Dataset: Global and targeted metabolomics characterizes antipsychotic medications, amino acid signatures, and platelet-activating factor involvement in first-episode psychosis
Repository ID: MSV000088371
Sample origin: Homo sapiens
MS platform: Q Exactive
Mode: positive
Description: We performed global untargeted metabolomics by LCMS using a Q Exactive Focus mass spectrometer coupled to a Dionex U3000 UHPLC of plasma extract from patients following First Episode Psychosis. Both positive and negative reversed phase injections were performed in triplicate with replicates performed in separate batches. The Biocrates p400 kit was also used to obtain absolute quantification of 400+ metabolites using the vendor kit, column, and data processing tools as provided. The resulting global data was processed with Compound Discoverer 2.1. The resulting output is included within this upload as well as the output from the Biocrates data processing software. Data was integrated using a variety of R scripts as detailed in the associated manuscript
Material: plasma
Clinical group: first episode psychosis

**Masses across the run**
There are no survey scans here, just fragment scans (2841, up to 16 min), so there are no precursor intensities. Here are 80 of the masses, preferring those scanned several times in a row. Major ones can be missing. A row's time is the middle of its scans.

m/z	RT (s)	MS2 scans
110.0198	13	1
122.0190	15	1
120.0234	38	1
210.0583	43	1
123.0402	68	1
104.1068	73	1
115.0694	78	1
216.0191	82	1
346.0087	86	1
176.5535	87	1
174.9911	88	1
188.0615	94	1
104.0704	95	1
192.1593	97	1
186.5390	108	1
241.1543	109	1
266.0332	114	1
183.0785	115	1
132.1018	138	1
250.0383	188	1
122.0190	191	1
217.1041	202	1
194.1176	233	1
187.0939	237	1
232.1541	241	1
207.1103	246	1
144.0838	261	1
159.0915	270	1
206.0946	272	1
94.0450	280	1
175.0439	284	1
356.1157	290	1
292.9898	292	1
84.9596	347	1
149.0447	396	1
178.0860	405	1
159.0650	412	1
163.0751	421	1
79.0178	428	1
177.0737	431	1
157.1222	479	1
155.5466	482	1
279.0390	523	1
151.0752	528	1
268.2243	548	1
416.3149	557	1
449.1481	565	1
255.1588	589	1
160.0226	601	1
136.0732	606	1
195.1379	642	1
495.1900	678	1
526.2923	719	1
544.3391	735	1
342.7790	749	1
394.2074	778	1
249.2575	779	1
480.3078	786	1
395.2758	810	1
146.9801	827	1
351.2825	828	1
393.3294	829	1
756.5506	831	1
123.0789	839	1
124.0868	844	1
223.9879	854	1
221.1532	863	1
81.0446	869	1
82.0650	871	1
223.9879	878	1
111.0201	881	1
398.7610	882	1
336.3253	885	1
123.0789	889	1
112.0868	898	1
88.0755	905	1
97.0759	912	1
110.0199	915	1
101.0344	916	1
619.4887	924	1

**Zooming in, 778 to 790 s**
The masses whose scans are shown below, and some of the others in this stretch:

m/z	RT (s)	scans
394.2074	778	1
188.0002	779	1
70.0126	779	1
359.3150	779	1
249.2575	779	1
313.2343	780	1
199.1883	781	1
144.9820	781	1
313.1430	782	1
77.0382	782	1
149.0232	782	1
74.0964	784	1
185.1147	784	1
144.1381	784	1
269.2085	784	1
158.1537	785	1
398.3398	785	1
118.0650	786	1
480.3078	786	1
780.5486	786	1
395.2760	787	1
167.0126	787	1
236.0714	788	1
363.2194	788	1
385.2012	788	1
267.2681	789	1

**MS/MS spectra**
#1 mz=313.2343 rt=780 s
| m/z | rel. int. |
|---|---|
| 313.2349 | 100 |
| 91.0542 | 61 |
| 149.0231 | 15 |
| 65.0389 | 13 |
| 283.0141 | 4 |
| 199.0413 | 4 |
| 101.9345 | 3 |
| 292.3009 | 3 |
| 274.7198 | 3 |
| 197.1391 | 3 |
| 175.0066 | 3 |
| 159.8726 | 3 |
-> By mass alone: 91.0542 C7H7+, 65.0389 C5H5+. Possible markers: 91.0542 (benzyl or tropylium). No formula scored well. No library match.

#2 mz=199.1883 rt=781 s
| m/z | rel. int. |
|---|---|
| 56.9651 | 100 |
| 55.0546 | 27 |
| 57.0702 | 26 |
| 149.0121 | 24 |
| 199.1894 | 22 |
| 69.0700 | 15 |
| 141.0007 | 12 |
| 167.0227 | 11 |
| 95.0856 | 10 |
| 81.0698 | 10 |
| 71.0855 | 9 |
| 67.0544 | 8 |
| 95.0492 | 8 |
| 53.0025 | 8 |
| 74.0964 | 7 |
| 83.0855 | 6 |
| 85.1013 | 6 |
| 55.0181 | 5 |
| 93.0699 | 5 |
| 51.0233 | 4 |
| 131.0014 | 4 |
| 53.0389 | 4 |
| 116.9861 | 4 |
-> The ion is C12H24NO+. What was isolated is the M+1 isotope of that ion.

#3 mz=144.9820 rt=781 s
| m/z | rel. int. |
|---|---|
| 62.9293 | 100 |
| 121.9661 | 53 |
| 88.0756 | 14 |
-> Reads as inorganic or metal-containing ion.

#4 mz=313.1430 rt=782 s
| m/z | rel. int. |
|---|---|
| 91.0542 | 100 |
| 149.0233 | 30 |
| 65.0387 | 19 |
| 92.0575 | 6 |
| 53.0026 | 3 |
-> Likely Benzyl butyl phthalate, CCCCOC(=O)c1ccccc1C(=O)OCc1ccccc1 or a close isomer (C19H20O4, [M+H]+). Likely class: Benzene and substituted derivatives.
Annotated peaks:
149.0233 C8H5O3+
91.0542 C7H7+
65.0387 C5H5+

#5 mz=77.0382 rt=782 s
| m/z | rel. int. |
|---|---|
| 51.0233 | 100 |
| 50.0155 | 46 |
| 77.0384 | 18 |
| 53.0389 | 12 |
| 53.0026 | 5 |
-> Best ion formula, uncertain: C6H5+.
Annotated peaks:
77.0384 C6H5+ precursor
51.0233 C4H3+
50.0155 C4H2+•
Possible structures for C6H6O [M+H-H2O]+ (probability):
Phenol, Oc1ccccc1 0.39
none of these 0.61

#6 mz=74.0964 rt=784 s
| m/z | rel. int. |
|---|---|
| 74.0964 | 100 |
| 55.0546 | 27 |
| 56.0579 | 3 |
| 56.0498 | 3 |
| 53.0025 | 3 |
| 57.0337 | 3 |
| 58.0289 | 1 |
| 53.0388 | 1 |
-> Best ion formula, uncertain: C4H12N+.

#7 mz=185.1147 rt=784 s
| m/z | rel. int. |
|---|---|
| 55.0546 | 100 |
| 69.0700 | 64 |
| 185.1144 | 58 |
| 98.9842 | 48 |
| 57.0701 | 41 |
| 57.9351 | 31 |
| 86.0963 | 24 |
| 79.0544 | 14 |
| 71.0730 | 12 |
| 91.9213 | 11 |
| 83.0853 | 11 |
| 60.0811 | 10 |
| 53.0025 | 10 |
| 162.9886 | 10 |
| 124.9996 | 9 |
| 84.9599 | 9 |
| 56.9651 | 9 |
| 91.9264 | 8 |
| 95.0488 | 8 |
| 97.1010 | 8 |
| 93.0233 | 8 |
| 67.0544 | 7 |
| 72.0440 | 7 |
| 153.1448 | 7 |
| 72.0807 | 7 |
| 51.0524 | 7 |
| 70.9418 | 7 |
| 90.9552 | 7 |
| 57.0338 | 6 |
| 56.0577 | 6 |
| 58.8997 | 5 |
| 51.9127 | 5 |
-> By mass alone: 60.0811 C3H10N+, 57.0701 C4H9+. No formula scored well. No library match.

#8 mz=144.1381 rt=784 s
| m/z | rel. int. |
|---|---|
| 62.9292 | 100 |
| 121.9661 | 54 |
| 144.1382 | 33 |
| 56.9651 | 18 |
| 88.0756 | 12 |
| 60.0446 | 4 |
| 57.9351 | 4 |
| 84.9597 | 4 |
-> The ion is C8H18NO+. A better scan would help confirm this. Some main peaks are unassigned, so the spectrum may be mixed.

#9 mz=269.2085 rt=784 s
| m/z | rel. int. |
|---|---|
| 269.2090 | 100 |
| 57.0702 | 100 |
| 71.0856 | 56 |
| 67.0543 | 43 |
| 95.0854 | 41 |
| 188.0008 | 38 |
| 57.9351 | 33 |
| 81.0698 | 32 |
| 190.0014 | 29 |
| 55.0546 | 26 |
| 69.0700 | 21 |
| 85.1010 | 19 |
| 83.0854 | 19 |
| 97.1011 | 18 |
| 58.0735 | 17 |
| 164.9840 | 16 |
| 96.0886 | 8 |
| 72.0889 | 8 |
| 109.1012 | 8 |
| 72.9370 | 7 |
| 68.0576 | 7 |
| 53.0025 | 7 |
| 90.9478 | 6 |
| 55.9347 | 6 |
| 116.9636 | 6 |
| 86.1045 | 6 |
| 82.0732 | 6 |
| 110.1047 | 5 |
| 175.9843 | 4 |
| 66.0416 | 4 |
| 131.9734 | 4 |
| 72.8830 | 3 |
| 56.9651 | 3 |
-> C14H30NaO3+; most likely C14H30O3 as [M+Na]+. No structure assigned.
Annotated peaks:
269.2090 C14H30NaO3+ precursor
109.1012 C8H13+
97.1011 C7H13+
95.0854 C7H11+
85.1010 C6H13+
83.0854 C6H11+
81.0698 C6H9+
71.0856 C5H11+
69.0700 C5H9+
67.0543 C5H7+
57.0702 C4H9+
55.0546 C4H7+
Possible structures for C14H30O3 [M+Na]+ (probability):
2-(2-decoxyethoxy)ethanol, CCCCCCCCCCOCCOCCO 0.07
1-(trioxidanyl)tetradecane, CCCCCCCCCCCCCCOOO 0.04
none of these 0.89

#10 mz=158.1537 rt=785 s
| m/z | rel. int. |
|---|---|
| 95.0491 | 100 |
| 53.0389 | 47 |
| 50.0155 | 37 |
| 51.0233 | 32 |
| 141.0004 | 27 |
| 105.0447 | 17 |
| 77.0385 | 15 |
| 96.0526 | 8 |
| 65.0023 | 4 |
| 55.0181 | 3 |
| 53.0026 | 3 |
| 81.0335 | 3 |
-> No formula scored well. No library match.

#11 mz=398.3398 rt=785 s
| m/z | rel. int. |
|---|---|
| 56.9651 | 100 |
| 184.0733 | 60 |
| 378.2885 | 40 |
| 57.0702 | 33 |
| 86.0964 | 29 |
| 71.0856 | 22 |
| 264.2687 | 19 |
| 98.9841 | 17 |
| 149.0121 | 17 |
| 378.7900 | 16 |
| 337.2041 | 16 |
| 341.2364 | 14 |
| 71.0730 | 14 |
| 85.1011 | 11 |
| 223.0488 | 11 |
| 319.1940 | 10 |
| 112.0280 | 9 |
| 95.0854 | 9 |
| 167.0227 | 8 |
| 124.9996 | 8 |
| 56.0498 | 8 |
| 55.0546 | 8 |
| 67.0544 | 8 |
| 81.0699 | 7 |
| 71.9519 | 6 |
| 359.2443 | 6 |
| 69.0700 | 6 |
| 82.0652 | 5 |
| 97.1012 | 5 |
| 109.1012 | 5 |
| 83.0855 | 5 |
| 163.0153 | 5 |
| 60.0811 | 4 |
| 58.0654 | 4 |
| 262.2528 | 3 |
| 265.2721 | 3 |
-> By mass alone: 95.0854 C7H11+, 86.0964 C5H12N+, 85.1011 C6H13+, 82.0652 C5H8N+, 81.0699 C6H9+, 71.0856 C5H11+, 69.0700 C5H9+, 67.0544 C5H7+, 57.0702 C4H9+, 56.0498 C3H6N+, 55.0546 C4H7+. No formula scored well. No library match.

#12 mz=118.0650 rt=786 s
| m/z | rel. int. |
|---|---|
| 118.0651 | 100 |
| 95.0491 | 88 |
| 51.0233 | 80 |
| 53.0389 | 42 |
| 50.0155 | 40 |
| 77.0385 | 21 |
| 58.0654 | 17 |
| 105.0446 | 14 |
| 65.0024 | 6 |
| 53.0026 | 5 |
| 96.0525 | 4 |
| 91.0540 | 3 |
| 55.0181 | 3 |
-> The ion is C8H8N+.
Annotated peaks:
118.0651 C8H8N+ precursor
77.0385 C6H5+
53.0389 C4H5+
51.0233 C4H3+
50.0155 C4H2+•

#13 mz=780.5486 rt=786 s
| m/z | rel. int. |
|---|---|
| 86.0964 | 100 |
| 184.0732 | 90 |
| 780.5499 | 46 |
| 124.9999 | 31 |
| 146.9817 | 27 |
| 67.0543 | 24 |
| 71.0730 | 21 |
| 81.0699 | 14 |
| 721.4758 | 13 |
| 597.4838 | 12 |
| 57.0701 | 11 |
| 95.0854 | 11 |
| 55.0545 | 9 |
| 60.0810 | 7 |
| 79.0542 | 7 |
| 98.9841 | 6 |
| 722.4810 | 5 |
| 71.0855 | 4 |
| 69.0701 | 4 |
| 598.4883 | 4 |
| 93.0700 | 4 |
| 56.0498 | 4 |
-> Tentatively the lipid PC 36:5 (C44H78NO8P, [M+H]+).
Annotated peaks:
780.5499 C44H79NO8P+ precursor
597.4838 C32H70O7P+
184.0732 C5H15NO4P+
124.9999 C2H6O4P+
98.9841 H4O4P+
95.0854 C7H11+
86.0964 C5H12N+
81.0699 C6H9+
79.0542 C6H7+
71.0855 C5H11+
69.0701 C5H9+
67.0543 C5H7+
60.0810 C3H10N+
57.0701 C4H9+
55.0545 C4H7+

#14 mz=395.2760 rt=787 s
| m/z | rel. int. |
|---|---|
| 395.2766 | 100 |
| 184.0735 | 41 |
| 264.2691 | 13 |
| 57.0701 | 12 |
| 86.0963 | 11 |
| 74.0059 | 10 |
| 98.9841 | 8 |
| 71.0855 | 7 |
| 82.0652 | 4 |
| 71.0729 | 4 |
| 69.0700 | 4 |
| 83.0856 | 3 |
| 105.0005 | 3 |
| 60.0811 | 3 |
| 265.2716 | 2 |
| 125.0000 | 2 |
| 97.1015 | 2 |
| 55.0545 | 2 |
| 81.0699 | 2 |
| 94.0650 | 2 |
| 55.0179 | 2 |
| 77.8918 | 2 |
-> By mass alone: 97.1015 C7H13+, 86.0963 C5H12N+, 83.0856 C6H11+, 82.0652 C5H8N+, 71.0855 C5H11+, 69.0700 C5H9+, 60.0811 C3H10N+, 57.0701 C4H9+, 55.0545 C4H7+. No formula scored well. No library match.

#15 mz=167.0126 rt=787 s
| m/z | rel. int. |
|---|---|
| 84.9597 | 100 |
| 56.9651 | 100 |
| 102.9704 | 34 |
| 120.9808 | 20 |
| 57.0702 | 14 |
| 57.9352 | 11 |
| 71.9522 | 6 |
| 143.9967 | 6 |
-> Reads as inorganic or metal-containing ion.

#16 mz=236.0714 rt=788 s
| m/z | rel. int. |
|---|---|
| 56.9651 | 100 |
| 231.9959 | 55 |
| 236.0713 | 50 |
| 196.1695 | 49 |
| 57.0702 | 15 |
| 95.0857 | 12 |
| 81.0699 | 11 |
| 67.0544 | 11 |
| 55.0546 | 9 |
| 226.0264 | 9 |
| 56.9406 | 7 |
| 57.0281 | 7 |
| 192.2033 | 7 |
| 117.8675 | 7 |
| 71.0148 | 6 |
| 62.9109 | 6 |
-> Reads as calcium adduct ion (CaC12H15NNa+).

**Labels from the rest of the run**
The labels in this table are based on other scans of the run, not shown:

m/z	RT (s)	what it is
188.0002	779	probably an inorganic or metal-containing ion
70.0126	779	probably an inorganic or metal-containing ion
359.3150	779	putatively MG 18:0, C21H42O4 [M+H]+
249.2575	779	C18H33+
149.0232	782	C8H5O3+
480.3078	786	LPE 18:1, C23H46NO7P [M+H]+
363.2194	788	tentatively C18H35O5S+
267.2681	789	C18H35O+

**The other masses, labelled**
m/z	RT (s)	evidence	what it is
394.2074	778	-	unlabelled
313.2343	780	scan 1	unlabelled
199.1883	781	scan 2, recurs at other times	perhaps an isotope peak of C12H24NO+ (perhaps background, or a peak's tail)
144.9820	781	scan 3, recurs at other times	probably an inorganic or metal-containing ion (perhaps background, or a peak's tail)
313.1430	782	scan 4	likely Benzyl butyl phthalate or an isomer, C19H20O4 [M+H]+, usually a lab contaminant
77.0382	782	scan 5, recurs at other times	tentatively C6H5+ (perhaps background, or a peak's tail)
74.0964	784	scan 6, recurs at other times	tentatively C4H12N+ (perhaps background, or a peak's tail)
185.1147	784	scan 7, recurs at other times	unlabelled (perhaps background, or a peak's tail)
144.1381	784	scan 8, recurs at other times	probably C8H18NO+ (the spectrum may be mixed) (perhaps background, or a peak's tail)
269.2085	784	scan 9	probably C14H30O3 [M+Na]+
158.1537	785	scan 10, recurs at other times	unlabelled (perhaps background, or a peak's tail)
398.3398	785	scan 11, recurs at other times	unlabelled (perhaps background, or a peak's tail)
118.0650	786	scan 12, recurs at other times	C8H8N+ (perhaps background, or a peak's tail)
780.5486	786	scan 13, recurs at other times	tentatively PC 36:5, C44H78NO8P [M+H]+ (perhaps background, or a peak's tail)
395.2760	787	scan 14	unlabelled
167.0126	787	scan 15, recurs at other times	probably an inorganic or metal-containing ion (perhaps background, or a peak's tail)
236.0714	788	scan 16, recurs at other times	probably a calcium adduct ion (perhaps background, or a peak's tail)
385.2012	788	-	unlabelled